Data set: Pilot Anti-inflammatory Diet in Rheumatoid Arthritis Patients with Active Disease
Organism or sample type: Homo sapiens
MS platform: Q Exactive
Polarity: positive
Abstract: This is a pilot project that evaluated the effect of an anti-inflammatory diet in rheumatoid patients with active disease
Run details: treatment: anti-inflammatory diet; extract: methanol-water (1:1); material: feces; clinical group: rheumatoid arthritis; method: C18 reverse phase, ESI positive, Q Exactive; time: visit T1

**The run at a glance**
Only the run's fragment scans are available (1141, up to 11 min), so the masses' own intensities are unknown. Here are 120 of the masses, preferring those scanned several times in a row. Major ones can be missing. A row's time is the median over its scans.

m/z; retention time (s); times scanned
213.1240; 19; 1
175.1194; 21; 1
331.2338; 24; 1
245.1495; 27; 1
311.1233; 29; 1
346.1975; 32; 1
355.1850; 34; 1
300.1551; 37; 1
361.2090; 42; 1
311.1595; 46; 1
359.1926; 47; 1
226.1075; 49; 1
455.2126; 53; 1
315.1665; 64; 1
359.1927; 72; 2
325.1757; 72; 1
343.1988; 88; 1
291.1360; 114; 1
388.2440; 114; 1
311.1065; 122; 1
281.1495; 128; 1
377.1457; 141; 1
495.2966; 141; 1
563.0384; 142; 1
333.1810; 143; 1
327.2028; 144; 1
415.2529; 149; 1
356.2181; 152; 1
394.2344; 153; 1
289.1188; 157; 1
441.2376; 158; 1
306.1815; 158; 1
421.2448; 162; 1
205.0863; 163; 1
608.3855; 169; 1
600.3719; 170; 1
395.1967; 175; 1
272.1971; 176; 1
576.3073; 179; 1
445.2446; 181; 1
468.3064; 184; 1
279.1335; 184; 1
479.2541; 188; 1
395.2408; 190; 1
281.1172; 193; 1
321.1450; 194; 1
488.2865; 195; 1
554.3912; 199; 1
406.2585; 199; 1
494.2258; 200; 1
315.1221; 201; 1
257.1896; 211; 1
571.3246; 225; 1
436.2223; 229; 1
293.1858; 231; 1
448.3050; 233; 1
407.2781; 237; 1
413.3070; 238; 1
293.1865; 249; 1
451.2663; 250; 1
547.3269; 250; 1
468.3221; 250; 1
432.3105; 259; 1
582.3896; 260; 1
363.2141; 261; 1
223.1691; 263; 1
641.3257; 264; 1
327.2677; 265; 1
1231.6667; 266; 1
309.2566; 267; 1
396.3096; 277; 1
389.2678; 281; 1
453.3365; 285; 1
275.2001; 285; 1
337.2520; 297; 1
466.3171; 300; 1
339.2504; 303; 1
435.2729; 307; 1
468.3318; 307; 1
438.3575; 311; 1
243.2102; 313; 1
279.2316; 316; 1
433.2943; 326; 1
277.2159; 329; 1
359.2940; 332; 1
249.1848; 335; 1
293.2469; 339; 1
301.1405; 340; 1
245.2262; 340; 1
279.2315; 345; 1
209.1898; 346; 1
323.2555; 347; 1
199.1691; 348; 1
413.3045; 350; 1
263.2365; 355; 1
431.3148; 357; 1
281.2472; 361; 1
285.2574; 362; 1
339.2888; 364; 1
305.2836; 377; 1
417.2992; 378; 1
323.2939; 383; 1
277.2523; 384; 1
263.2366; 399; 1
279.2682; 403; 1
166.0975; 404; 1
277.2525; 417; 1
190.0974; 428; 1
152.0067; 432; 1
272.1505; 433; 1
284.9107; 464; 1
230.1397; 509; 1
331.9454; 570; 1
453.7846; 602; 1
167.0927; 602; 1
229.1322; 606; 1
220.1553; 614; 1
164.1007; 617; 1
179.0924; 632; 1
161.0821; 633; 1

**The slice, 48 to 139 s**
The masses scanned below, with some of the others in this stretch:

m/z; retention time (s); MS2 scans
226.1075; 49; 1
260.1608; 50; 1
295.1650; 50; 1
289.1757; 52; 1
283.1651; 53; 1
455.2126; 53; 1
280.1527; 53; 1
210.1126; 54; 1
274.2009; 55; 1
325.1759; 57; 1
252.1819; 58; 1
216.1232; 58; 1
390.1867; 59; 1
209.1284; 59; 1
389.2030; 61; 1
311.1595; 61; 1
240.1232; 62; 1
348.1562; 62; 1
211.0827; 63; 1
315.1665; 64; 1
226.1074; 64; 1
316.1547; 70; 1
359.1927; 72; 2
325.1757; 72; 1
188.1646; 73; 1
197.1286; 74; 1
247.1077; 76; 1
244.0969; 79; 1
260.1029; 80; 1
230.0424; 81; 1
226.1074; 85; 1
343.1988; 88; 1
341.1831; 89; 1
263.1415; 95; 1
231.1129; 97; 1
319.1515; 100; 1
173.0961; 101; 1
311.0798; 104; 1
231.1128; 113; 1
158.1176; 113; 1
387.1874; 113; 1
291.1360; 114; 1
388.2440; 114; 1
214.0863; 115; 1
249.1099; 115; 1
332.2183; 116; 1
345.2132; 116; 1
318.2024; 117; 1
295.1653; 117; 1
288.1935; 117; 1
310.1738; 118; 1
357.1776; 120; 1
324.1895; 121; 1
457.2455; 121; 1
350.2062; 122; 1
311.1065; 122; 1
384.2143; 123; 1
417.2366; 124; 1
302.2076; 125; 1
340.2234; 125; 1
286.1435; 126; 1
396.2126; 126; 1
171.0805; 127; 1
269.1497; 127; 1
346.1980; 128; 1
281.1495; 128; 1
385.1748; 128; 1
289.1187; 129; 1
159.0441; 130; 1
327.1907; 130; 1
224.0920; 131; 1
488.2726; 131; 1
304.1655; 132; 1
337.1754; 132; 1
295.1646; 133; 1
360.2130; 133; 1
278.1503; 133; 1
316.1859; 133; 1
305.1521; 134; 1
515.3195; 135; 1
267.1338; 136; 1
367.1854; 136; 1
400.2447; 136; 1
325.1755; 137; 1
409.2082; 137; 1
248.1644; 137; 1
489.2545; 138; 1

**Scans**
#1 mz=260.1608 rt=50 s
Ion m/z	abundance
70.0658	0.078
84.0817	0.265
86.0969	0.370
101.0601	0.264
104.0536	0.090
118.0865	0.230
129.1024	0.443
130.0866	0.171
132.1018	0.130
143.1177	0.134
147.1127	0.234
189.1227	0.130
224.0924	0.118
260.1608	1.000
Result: By mass alone: 147.1127 C6H15N2O2+, 130.0866 C6H12NO2+, 129.1024 C6H13N2O+, 118.0865 C5H12NO2+, 101.0601 C5H9O2+, 86.0969 C5H12N+, 70.0658 C4H8N+. Possible markers: 86.0969 (leucine or isoleucine immonium), 70.0658 (proline immonium).

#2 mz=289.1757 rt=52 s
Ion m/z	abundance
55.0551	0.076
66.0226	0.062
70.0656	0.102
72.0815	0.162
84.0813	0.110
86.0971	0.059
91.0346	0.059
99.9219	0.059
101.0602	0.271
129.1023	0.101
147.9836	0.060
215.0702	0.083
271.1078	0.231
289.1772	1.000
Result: Tentative composition C13H25N2O5+. A better scan would help confirm this. Estimated probability 0.90.
Annotated peaks:
- 289.1772 = precursor
- 129.1023 = C6H13N2O+
- 101.0602 = C5H9O2+
- 86.0971 = C5H12N+
- 84.0813 = C5H10N+
- 72.0815 = C4H10N+
- 70.0656 = C4H8N+
- 55.0551 = C4H7+

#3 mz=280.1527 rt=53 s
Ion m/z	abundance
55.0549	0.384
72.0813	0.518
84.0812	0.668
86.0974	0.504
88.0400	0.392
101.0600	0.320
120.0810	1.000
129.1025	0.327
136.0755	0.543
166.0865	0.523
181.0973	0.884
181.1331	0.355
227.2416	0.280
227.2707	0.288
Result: By mass alone: 129.1025 C6H13N2O+, 120.0810 C8H10N+, 101.0600 C5H9O2+, 88.0400 C3H6NO2+, 84.0812 C5H10N+, 72.0813 C4H10N+, 55.0549 C4H7+. Possible markers: 120.0810 (phenylalanine immonium), 84.0812 (lysine or pipecolate immonium).

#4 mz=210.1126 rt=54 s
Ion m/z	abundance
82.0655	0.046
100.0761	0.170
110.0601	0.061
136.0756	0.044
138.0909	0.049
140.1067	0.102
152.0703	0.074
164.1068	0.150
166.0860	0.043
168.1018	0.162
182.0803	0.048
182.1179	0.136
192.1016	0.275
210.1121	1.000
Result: Ion formula C11H16NO3+; adduct and structure open. Estimated probability 0.99.
Annotated peaks:
- 210.1121 = precursor
- 192.1016 = C11H14NO2+ (loss of H2O)
- 182.1179 = C10H16NO2+ (loss of CO)
- 168.1018 = C9H14NO2+ (loss of C2H2O)
- 166.0860 = C9H12NO2+ (loss of C2H4O)
- 164.1068 = C10H14NO+ (loss of CH2O2)
- 152.0703 = C8H10NO2+ (loss of C3H6O)
- 140.1067 = C8H14NO+ (loss of C3H2O2)
- 138.0909 = C8H12NO+ (loss of C3H4O2)
- 136.0756 = C8H10NO+ (loss of C3H6O2)
- 110.0601 = C6H8NO+
- 100.0761 = C5H10NO+
- 82.0655 = C5H8N+

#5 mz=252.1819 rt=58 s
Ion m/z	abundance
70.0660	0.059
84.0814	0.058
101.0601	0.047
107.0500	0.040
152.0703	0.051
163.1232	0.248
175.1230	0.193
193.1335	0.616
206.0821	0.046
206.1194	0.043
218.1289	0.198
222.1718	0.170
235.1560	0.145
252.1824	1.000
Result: Tentative composition C12H22N5O+. Estimated probability 0.68.
Annotated peaks:
- 252.1824 = precursor
- 235.1560 = C12H19N4O+ (loss of NH3)
- 222.1718 = C11H20N5+ (loss of CH2O)
- 193.1335 = C11H17N2O+ (loss of CH5N3)
- 175.1230 = C11H15N2+ (loss of CH7N3O)
- 163.1232 = C10H15N2+ (loss of C2H7N3O)
- 107.0500 = C7H7O+
- 84.0814 = C5H10N+
- 70.0660 = C4H8N+
Possible structures for C12H21N5O [M+H]+ (probability):
- Arglecin, CC(C)Cc1ncc(CCCNC(=N)N)[nH]c1=O (26%)
- CC(C)C1C(=O)C(CCCNC(=N)N)=NC=C1N (13%)
- not listed (61%)

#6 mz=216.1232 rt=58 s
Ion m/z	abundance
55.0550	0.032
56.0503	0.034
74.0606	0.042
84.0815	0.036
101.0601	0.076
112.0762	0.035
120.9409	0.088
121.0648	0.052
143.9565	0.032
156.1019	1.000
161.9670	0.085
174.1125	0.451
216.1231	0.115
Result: Ion C10H18NO4+, likely [M+H]+ of C10H17NO4; structure open. Estimated probability 0.82.
Annotated peaks:
- 216.1231 = precursor
- 174.1125 = C8H16NO3+ (loss of C2H2O)
- 156.1019 = C8H14NO2+ (loss of C2H4O2)
- 121.0648 = C8H9O+
- 101.0601 = C5H9O2+
- 74.0606 = C3H8NO+

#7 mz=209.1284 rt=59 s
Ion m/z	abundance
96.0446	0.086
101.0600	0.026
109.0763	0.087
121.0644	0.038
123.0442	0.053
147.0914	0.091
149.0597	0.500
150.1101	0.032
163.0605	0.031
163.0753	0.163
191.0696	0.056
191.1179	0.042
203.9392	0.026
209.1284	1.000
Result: Ion formula C11H17N2O2+; adduct and structure open. Estimated probability 0.99.
Annotated peaks:
- 209.1284 = precursor
- 191.1179 = C11H15N2O+ (loss of H2O)
- 163.0753 = C10H11O2+ (loss of CH6N2)
- 149.0597 = C9H9O2+ (loss of C2H8N2)
- 147.0914 = C9H11N2+ (loss of C2H6O2)
- 123.0442 = C7H7O2+ (loss of C4H10N2)
- 121.0644 = C8H9O+ (loss of C3H8N2O)
- 109.0763 = C6H9N2+
- 101.0600 = C5H9O2+
- 96.0446 = C5H6NO+

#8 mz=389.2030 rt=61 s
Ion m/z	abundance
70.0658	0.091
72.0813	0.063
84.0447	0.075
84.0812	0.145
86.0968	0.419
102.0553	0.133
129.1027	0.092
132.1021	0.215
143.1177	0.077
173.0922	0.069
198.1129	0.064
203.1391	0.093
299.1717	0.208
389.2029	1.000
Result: Tentative composition C16H29N4O7+. A better scan would help confirm this. Estimated probability 0.56.
Annotated peaks:
- 389.2029 = precursor
- 299.1717 = C13H23N4O4+ (loss of C3H6O3)
- 203.1391 = C9H19N2O3+
- 198.1129 = C10H16NO3+
- 173.0922 = C7H13N2O3+
- 143.1177 = C7H15N2O+
- 132.1021 = C6H14NO2+
- 129.1027 = C6H13N2O+
- 102.0553 = C4H8NO2+
- 86.0968 = C5H12N+
- 84.0812 = C5H10N+
- 84.0447 = C4H6NO+
- 72.0813 = C4H10N+
- 70.0658 = C4H8N+

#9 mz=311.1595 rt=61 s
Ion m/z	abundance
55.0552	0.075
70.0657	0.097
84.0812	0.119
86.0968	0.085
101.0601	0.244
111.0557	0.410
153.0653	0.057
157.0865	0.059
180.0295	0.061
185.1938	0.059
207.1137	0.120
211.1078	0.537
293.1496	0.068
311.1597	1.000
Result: Tentative composition C15H23N2O5+. Another ion of the same compound would help confirm this. Estimated probability 0.69.
Annotated peaks:
- 311.1597 = precursor
- 293.1496 = C15H21N2O4+ (loss of H2O)
- 211.1078 = C10H15N2O3+
- 207.1137 = C11H15N2O2+
- 180.0295 = C8H6NO4+
- 157.0865 = C8H13O3+
- 153.0653 = C7H9N2O2+
- 111.0557 = C5H7N2O+
- 101.0601 = C5H9O2+
- 86.0968 = C5H12N+
- 84.0812 = C5H10N+
- 70.0657 = C4H8N+
- 55.0552 = C4H7+

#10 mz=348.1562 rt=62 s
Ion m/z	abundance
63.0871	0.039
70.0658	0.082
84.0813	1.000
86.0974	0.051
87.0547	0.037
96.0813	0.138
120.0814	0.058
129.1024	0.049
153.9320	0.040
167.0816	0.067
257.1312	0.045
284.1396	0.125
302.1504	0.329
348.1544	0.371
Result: Candidate ion formulas, none certain: C17H22N3O5+ 0.32. By mass alone: 167.0816 C8H11N2O2+, 120.0814 C8H10N+, 96.0813 C6H10N+, 84.0813 C5H10N+, 70.0658 C4H8N+. Possible markers: 84.0813 (lysine or pipecolate immonium).

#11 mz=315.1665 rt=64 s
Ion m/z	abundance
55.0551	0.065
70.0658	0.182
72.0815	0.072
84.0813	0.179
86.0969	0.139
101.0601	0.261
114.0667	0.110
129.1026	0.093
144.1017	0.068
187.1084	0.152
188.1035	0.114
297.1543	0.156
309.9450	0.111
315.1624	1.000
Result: Candidate ion formulas, none certain: C13H23N4O5+ 0.67. If right, neutral C13H22N4O5, [M+H]+. Assuming C13H23N4O5+: fragment formulas: 188.1035 C7H14N3O3+, 187.1084 C8H15N2O3+, 144.1017 C7H14NO2+, 129.1026 C6H13N2O+, 114.0667 C4H8N3O+, 101.0601 C5H9O2+, 86.0969 C5H12N+, 84.0813 C5H10N+, 72.0815 C4H10N+, 70.0658 C4H8N+, 55.0551 C4H7+.

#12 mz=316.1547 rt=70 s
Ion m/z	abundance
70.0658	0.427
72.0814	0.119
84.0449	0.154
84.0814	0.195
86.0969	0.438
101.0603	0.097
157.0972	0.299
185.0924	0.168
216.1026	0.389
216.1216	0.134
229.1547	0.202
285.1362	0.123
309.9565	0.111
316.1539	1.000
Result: Candidate ion formulas, none certain: C18H22NO4+ 0.76. Assuming C18H22NO4+: peaks explained: 216.1026 C13H14NO2+, 101.0603 C5H9O2+, 86.0969 C5H12N+, 84.0814 C5H10N+, 84.0449 C4H6NO+, 72.0814 C4H10N+, 70.0658 C4H8N+.

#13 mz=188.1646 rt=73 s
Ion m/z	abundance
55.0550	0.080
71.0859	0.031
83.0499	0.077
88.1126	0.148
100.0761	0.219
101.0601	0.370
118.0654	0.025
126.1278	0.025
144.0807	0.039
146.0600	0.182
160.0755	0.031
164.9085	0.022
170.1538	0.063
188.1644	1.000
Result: Ion C10H22NO2+, likely [M+H]+ of C10H21NO2; structure open. Estimated probability 0.97.
Annotated peaks:
- 188.1644 = precursor
- 170.1538 = C10H20NO+ (loss of H2O)
- 126.1278 = C8H16N+ (loss of C2H6O2)
- 101.0601 = C5H9O2+ (loss of C5H13N)
- 100.0761 = C5H10NO+ (loss of C5H12O)
- 88.1126 = C5H14N+
- 83.0499 = C5H7O+
- 71.0859 = C5H11+
- 55.0550 = C4H7+

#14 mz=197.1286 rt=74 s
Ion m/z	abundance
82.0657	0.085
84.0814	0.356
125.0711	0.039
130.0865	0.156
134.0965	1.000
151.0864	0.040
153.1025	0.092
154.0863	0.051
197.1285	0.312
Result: Ion formula C10H17N2O2+; adduct and structure open. Estimated probability 1.00. Class: Carboxylic acids and derivatives.
Annotated peaks:
- 197.1285 = precursor
- 154.0863 = C8H12NO2+ (loss of C2H5N)
- 153.1025 = C8H13N2O+ (loss of C2H4O)
- 134.0965 = C9H12N+ (loss of CH5NO2)
- 130.0865 = C6H12NO2+ (loss of C4H5N)
- 84.0814 = C5H10N+
- 82.0657 = C5H8N+

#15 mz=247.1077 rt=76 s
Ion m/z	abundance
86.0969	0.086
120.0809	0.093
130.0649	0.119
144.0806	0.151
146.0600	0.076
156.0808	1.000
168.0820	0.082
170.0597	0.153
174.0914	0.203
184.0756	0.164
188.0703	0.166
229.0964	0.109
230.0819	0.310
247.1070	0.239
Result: Ion C13H15N2O3+, likely [M+H]+ of C13H14N2O3; structure open. Estimated probability 0.94.
Annotated peaks:
- 247.1070 = precursor
- 230.0819 = C13H12NO3+ (loss of NH3)
- 188.0703 = C11H10NO2+ (loss of C2H5NO)
- 184.0756 = C12H10NO+ (loss of CH5NO2)
- 174.0914 = C11H12NO+ (loss of C2H3NO2)
- 170.0597 = C11H8NO+ (loss of C2H7NO2)
- 156.0808 = C11H10N+ (loss of C2H5NO3)
- 146.0600 = C9H8NO+
- 144.0806 = C10H10N+
- 130.0649 = C9H8N+
- 120.0809 = C8H10N+
Possible structures for C13H14N2O3 [M+H]+ (probability):
- O=C(O)C1Cc2c([nH]c3ccccc23)C(CO)N1 (43%)
- 2-amino-5-(1H-indol-3-yl)-4-oxopentanoic acid, NC(CC(=O)Cc1c[nH]c2ccccc12)C(=O)O (4%)
- not listed (53%)

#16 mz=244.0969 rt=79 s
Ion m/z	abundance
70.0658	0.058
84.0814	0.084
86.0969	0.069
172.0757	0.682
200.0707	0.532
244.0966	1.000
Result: Ion C14H14NO3+, likely [M+H]+ of C14H13NO3; structure open. Estimated probability 0.84.
Annotated peaks:
- 244.0966 = precursor
- 200.0707 = C12H10NO2+ (loss of C2H4O)
- 172.0757 = C11H10NO+ (loss of C3H4O2)
- 70.0658 = C4H8N+
Possible structures for C14H13NO3 [M+H]+ (probability):
- 2-hydroxyethyl 5-phenylpyridine-2-carboxylate, O=C(OCCO)c1ccc(-c2ccccc2)cn1 (48%)
- not listed (52%)

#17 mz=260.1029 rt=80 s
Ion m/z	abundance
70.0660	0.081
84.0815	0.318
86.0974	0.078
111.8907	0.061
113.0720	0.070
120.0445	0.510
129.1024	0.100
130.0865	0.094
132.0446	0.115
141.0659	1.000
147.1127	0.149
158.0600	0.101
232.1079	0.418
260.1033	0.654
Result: Formula only (level 4): C13H13N3O3, [M+H]+.
Annotated peaks:
- 260.1033 = precursor
- 232.1079 = C12H14N3O2+ (loss of CO)
- 158.0600 = C10H8NO+
- 141.0659 = C6H9N2O2+
- 132.0446 = C8H6NO+
- 120.0445 = C7H6NO+
- 113.0720 = C5H9N2O+
- 84.0815 = C5H10N+
- 70.0660 = C4H8N+

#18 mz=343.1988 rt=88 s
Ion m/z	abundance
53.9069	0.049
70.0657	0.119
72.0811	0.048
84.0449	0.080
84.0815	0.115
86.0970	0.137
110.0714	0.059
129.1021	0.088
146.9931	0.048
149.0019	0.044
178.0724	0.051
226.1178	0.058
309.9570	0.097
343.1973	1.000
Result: Tentative composition C15H27N4O5+. This spectrum alone may not be enough to confirm it. Estimated probability 0.62.
Annotated peaks:
- 343.1973 = precursor
- 129.1021 = C6H13N2O+
- 110.0714 = C5H8N3+
- 86.0970 = C5H12N+
- 84.0815 = C5H10N+
- 84.0449 = C4H6NO+
- 72.0811 = C4H10N+
- 70.0657 = C4H8N+

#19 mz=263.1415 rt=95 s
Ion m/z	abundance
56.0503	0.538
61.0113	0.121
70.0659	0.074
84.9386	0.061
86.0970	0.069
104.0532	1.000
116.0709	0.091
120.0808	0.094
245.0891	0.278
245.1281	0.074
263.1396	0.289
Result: Ion C11H23N2O3S+, likely [M+H]+ of C11H22N2O3S; structure open. Estimated probability 0.95. Class: Carboxylic acids and derivatives.
Annotated peaks:
- 263.1396 = precursor
- 120.0808 = C8H10N+
- 116.0709 = C5H10NO2+
- 104.0532 = C4H10NS+
- 86.0970 = C5H12N+
- 70.0659 = C4H8N+
- 61.0113 = C2H5S+
- 56.0503 = C3H6N+

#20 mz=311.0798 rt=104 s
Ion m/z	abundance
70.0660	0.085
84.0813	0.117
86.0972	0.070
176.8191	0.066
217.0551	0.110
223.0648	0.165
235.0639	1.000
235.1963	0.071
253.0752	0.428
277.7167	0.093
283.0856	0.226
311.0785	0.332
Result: Precursor loses CO to 283.0856. By mass alone: 86.0972 C5H12N+, 84.0813 C5H10N+.

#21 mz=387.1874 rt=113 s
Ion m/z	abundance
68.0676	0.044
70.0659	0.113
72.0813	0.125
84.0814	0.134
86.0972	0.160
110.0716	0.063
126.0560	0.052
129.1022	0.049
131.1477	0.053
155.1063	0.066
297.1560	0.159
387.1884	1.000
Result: Tentative composition C16H27N4O7+. A better scan would help confirm this. Estimated probability 0.73.
Annotated peaks:
- 387.1884 = precursor
- 297.1560 = C13H21N4O4+ (loss of C3H6O3)
- 155.1063 = C9H15O2+
- 129.1022 = C6H13N2O+
- 126.0560 = C6H8NO2+
- 110.0716 = C5H8N3+
- 86.0972 = C5H12N+
- 84.0814 = C5H10N+
- 72.0813 = C4H10N+
- 70.0659 = C4H8N+

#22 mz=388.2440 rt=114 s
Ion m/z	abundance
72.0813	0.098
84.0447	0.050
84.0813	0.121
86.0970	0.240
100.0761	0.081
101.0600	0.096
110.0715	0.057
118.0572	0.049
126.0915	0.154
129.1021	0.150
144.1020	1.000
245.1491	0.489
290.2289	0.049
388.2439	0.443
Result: Candidate ion formulas, none certain: C18H34N3O6+ 0.65. If right, neutral C18H33N3O6, [M+H]+. Assuming C18H34N3O6+: fragments: 245.1491 C11H21N2O4+, 144.1020 C7H14NO2+, 129.1021 C6H13N2O+, 126.0915 C7H12NO+, 110.0715 C5H8N3+, 101.0600 C5H9O2+, 100.0761 C5H10NO+, 86.0970 C5H12N+, 84.0813 C5H10N+, 84.0447 C4H6NO+, 72.0813 C4H10N+.

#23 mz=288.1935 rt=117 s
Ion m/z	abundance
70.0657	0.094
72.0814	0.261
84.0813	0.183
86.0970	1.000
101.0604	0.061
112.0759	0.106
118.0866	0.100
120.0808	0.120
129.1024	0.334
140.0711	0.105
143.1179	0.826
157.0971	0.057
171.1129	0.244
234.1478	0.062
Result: By mass alone: 171.1129 C8H15N2O2+, 143.1179 C7H15N2O+, 140.0711 C7H10NO2+, 129.1024 C6H13N2O+, 120.0808 C8H10N+, 118.0866 C5H12NO2+, 112.0759 C6H10NO+, 101.0604 C5H9O2+, 86.0970 C5H12N+, 84.0813 C5H10N+, 72.0814 C4H10N+, 70.0657 C4H8N+. Possible markers: 86.0970 (leucine or isoleucine immonium), 84.0813 (lysine or pipecolate immonium).

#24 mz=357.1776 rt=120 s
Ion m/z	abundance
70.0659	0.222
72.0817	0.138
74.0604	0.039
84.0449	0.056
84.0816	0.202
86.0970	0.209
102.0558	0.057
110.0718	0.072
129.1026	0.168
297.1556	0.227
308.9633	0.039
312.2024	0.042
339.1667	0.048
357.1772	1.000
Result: Candidate ion formulas, none certain: C15H25N4O6+ 0.28. By mass alone: 129.1026 C6H13N2O+, 102.0558 C4H8NO2+, 86.0970 C5H12N+, 84.0816 C5H10N+, 84.0449 C4H6NO+, 74.0604 C3H8NO+, 70.0659 C4H8N+. Possible markers: 86.0970 (leucine or isoleucine immonium), 84.0816 (lysine or pipecolate immonium), 84.0449 (glutamate or glutamine fragment).

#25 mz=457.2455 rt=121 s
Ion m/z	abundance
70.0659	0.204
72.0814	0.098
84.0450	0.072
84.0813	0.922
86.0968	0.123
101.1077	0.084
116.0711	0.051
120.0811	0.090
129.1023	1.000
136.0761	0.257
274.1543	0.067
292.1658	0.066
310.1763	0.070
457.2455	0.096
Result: Tentatively NCCCCC(N)C(=O)NC(Cc1ccccc1)C(=O)NC(Cc1ccc(O)cc1)C(=O)O or a related isomer (C24H32N4O5, [M+H]+). Estimated probability 0.59.
Annotated peaks:
- 457.2455 = precursor
- 310.1763 = C15H24N3O4+
- 292.1658 = C15H22N3O3+
- 274.1543 = C15H20N3O2+
- 136.0761 = C8H10NO+
- 129.1023 = C6H13N2O+
- 120.0811 = C8H10N+
- 116.0711 = C5H10NO2+
- 101.1077 = C5H13N2+
- 86.0968 = C5H12N+
- 84.0813 = C5H10N+
- 84.0450 = C4H6NO+
- 72.0814 = C4H10N+
- 70.0659 = C4H8N+

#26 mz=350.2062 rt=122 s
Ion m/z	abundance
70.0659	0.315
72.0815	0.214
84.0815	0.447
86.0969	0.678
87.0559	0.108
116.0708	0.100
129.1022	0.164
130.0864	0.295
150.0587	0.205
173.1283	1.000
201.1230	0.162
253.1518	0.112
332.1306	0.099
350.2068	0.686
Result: Tentative composition C16H29N3NaO4+. Another ion of the same compound would help confirm this. Estimated probability 0.62.
Annotated peaks:
- 350.2068 = precursor
- 253.1518 = C11H22N2NaO3+ (loss of C5H7NO)
- 201.1230 = C9H17N2O3+
- 173.1283 = C8H17N2O2+
- 130.0864 = C6H12NO2+
- 129.1022 = C6H13N2O+
- 116.0708 = C5H10NO2+
- 87.0559 = C3H7N2O+
- 86.0969 = C5H12N+
- 84.0815 = C5H10N+
- 72.0815 = C4H10N+
- 70.0659 = C4H8N+

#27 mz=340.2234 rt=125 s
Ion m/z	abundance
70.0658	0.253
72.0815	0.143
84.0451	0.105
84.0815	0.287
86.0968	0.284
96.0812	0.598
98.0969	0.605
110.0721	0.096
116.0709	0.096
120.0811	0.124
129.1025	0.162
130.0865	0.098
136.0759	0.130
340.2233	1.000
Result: Tentative composition C17H30N3O4+. A better scan would help confirm this. Estimated probability 0.76.
Annotated peaks:
- 340.2233 = precursor
- 136.0759 = C8H10NO+
- 130.0865 = C6H12NO2+
- 129.1025 = C6H13N2O+
- 120.0811 = C8H10N+
- 116.0709 = C5H10NO2+
- 110.0721 = C5H8N3+
- 98.0969 = C6H12N+
- 96.0812 = C6H10N+
- 86.0968 = C5H12N+
- 84.0815 = C5H10N+
- 84.0451 = C4H6NO+
- 72.0815 = C4H10N+
- 70.0658 = C4H8N+

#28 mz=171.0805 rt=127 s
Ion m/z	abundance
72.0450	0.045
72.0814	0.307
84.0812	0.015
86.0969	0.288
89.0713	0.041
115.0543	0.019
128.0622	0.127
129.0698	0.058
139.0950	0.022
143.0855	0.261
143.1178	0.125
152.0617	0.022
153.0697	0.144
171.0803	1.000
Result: Precursor loses H2O to 153.0697, CO to 143.0855, C2H2O to 129.0698. By mass alone: 143.0855 C11H11+, 129.0698 C10H9+, 115.0543 C9H7+.

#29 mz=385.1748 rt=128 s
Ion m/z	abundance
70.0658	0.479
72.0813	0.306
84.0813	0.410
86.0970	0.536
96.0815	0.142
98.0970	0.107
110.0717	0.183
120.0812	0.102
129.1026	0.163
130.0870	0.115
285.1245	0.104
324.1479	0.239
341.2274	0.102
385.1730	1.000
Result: Candidate ion formulas, none certain: C21H25N2O5+ 0.43. By mass alone: 130.0870 C6H12NO2+, 129.1026 C6H13N2O+, 120.0812 C8H10N+, 98.0970 C6H12N+, 96.0815 C6H10N+, 86.0970 C5H12N+, 84.0813 C5H10N+, 72.0813 C4H10N+, 70.0658 C4H8N+. Possible markers: 120.0812 (phenylalanine immonium), 86.0970 (leucine or isoleucine immonium), 84.0813 (lysine or pipecolate immonium).

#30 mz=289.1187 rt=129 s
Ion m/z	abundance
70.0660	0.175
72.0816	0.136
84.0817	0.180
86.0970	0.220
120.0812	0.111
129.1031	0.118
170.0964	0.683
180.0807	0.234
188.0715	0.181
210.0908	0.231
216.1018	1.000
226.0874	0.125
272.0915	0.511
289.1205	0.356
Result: Ion C15H17N2O4+, likely [M+H]+ of C15H16N2O4; structure open. Estimated probability 0.89.
Annotated peaks:
- 289.1205 = precursor
- 272.0915 = C15H14NO4+ (loss of NH3)
- 226.0874 = C14H12NO2+ (loss of CH5NO2)
- 216.1018 = C13H14NO2+ (loss of C2H3NO2)
- 210.0908 = C14H12NO+ (loss of CH5NO3)
- 188.0715 = C11H10NO2+
- 180.0807 = C13H10N+
- 170.0964 = C12H12N+
- 120.0812 = C8H10N+
- 86.0970 = C5H12N+
- 84.0817 = C5H10N+
- 72.0816 = C4H10N+
- 70.0660 = C4H8N+
Possible structures for C15H16N2O4 [M+H]+ (probability):
- O=C(O)CCC1NC(C(=O)O)Cc2c1[nH]c1ccccc21 (27%)
- not listed (73%)

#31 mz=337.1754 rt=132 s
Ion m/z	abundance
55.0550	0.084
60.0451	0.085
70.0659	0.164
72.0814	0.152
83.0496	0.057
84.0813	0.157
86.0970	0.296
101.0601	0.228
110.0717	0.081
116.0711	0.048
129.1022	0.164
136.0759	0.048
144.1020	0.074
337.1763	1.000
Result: Tentative composition C17H25N2O5+. Estimated probability 0.76.
Annotated peaks:
- 337.1763 = precursor
- 144.1020 = C7H14NO2+
- 136.0759 = C8H10NO+
- 129.1022 = C6H13N2O+
- 116.0711 = C5H10NO2+
- 101.0601 = C5H9O2+
- 86.0970 = C5H12N+
- 84.0813 = C5H10N+
- 83.0496 = C5H7O+
- 72.0814 = C4H10N+
- 70.0659 = C4H8N+
- 60.0451 = C2H6NO+
- 55.0550 = C4H7+

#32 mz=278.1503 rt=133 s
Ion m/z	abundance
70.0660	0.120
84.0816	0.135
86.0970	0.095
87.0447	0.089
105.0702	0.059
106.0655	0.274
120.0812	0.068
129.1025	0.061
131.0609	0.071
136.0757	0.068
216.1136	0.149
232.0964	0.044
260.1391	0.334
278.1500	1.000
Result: Tentative composition C14H20N3O3+. Estimated probability 0.51.
Annotated peaks:
- 278.1500 = precursor
- 260.1391 = C14H18N3O2+ (loss of H2O)
- 232.0964 = C13H14NO3+ (loss of CH6N2)
- 216.1136 = C12H14N3O+ (loss of C2H6O2)
- 136.0757 = C8H10NO+
- 131.0609 = C8H7N2+
- 129.1025 = C6H13N2O+
- 120.0812 = C8H10N+
- 106.0655 = C7H8N+
- 105.0702 = C8H9+
- 87.0447 = C4H7O2+
- 86.0970 = C5H12N+
- 84.0816 = C5H10N+
- 70.0660 = C4H8N+

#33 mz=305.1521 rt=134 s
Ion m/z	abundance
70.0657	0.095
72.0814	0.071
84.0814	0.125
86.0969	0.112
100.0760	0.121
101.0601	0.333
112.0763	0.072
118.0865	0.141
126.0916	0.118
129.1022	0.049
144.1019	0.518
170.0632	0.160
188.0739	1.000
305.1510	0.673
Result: Candidate ion formulas, none certain: C13H25N2O4S+ 0.82. If right, neutral C13H24N2O4S, [M+H]+. Assuming C13H25N2O4S+: fragments: 188.0739 C8H14NO2S+, 170.0632 C8H12NOS+, 144.1019 C7H14NO2+, 129.1022 C6H13N2O+, 126.0916 C7H12NO+, 118.0865 C5H12NO2+, 112.0763 C6H10NO+, 101.0601 C5H9O2+, 100.0760 C5H10NO+, 86.0969 C5H12N+, 84.0814 C5H10N+, 72.0814 C4H10N+, 70.0657 C4H8N+.

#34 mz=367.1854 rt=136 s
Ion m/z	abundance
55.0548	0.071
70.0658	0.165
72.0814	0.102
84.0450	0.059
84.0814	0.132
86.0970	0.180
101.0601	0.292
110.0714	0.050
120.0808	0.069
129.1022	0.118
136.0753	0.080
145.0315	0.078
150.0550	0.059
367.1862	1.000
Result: Tentative composition C18H27N2O6+. Another ion of the same compound would help confirm this. Estimated probability 0.60.
Annotated peaks:
- 367.1862 = precursor
- 150.0550 = C8H8NO2+
- 136.0753 = C8H10NO+
- 129.1022 = C6H13N2O+
- 120.0808 = C8H10N+
- 101.0601 = C5H9O2+
- 86.0970 = C5H12N+
- 84.0814 = C5H10N+
- 84.0450 = C4H6NO+
- 72.0814 = C4H10N+
- 70.0658 = C4H8N+
- 55.0548 = C4H7+

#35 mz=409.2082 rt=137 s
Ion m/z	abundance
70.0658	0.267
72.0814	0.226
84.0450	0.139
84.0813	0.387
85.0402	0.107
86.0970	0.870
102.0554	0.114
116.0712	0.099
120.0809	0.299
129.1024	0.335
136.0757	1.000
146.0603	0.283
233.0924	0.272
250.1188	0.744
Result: Ion C19H29N4O6+, likely [M+H]+ of C19H28N4O6; structure open. Estimated probability 0.98. Class: Polypeptides.
Annotated peaks:
- 250.1188 = C12H16N3O3+
- 233.0924 = C12H13N2O3+
- 146.0603 = C9H8NO+
- 136.0757 = C8H10NO+
- 129.1024 = C6H13N2O+
- 120.0809 = C8H10N+
- 116.0712 = C5H10NO2+
- 102.0554 = C4H8NO2+
- 86.0970 = C5H12N+
- 85.0402 = C3H5N2O+
- 84.0813 = C5H10N+
- 84.0450 = C4H6NO+
- 72.0814 = C4H10N+
- 70.0658 = C4H8N+
Possible structures for C19H28N4O6 [M+H]+ (probability):
- Asn-Tyr-Ile, CCC(C)C(NC(=O)C(Cc1ccc(O)cc1)NC(=O)C(N)CC(N)=O)C(=O)O (10%)
- Asn-Tyr-Leu, CC(C)CC(NC(=O)C(Cc1ccc(O)cc1)NC(=O)C(N)CC(N)=O)C(=O)O (7%)
- not listed (83%)

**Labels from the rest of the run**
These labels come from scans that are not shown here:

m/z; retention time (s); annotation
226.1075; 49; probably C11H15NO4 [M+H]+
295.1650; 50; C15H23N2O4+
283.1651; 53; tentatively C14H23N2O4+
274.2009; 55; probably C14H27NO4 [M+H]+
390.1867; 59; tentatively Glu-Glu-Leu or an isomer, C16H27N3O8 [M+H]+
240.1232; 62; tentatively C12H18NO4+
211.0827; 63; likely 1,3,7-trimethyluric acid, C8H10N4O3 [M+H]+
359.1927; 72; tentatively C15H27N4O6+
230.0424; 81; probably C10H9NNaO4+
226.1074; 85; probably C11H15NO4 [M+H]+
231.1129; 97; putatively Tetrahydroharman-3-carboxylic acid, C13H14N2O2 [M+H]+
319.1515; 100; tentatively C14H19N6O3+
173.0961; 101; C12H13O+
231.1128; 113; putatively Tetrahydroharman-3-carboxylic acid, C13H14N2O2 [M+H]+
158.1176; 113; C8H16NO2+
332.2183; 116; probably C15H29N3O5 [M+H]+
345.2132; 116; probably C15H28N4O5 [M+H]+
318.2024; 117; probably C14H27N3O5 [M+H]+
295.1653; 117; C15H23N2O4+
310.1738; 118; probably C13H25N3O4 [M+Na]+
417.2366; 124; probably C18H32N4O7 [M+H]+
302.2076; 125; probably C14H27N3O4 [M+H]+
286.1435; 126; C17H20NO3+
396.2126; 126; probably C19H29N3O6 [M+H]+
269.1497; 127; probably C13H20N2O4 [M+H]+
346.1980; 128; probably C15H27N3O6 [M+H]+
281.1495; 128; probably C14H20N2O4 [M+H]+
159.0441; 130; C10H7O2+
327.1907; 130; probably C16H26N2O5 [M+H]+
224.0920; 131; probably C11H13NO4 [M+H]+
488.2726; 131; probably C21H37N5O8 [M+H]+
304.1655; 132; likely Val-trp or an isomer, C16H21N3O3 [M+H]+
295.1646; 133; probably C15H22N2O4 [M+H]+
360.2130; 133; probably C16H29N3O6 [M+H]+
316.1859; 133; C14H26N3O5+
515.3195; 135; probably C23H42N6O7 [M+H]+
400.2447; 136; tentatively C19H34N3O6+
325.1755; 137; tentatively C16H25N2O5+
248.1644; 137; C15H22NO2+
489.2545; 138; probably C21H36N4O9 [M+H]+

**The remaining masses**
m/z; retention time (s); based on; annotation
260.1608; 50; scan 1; unknown
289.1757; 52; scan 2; tentatively C13H25N2O5+
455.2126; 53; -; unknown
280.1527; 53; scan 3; unknown
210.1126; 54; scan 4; C11H16NO3+
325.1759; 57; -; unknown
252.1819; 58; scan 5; tentatively C12H22N5O+
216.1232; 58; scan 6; probably C10H17NO4 [M+H]+
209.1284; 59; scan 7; C11H17N2O2+
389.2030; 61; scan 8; tentatively C16H29N4O7+
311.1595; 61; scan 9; tentatively C15H23N2O5+
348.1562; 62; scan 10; unknown
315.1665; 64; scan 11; unknown
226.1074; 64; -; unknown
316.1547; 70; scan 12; unknown
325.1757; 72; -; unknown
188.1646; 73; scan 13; probably C10H21NO2 [M+H]+
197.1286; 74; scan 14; C10H17N2O2+
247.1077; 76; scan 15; probably C13H14N2O3 [M+H]+
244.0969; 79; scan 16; probably C14H13NO3 [M+H]+
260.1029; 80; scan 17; probably C13H13N3O3 [M+H]+
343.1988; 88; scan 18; tentatively C15H27N4O5+
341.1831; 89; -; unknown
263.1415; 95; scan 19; probably C11H22N2O3S [M+H]+
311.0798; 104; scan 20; unknown
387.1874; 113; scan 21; tentatively C16H27N4O7+
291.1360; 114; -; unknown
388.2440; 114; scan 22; unknown
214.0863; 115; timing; probably [M+H-NH3]+ of the molecule that gives 231.1128 (putatively Tetrahydroharman-3-carboxylic acid)
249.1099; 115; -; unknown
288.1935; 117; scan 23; unknown
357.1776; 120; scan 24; unknown
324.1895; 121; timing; probably [M+Na]+ of the molecule that gives 302.2076 (C14H27N3O4)
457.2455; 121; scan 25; tentatively NCCCCC(N)C(=O)NC(Cc1ccccc1)C(=O)NC(Cc1ccc(O)cc1)C(=O)O or an isomer, C24H32N4O5 [M+H]+
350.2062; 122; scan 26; tentatively C16H29N3NaO4+
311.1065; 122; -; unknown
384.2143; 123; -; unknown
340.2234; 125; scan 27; tentatively C17H30N3O4+
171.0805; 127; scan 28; unknown
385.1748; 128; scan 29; unknown
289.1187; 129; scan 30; probably C15H16N2O4 [M+H]+
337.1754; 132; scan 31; tentatively C17H25N2O5+
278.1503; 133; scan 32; tentatively C14H20N3O3+
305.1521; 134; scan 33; unknown
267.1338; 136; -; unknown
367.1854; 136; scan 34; tentatively C18H27N2O6+
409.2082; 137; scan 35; probably C19H28N4O6 [M+H]+

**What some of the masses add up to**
- At 113 s, 2 masses probably come from one molecule, putatively Tetrahydroharman-3-carboxylic acid (C13H14N2O2): 231.1128 [M+H]+ and 214.0863 [M+H-NH3]+.
- At 125 s, 2 masses probably come from one molecule, C14H27N3O4: 302.2076 [M+H]+ and 324.1895 [M+Na]+.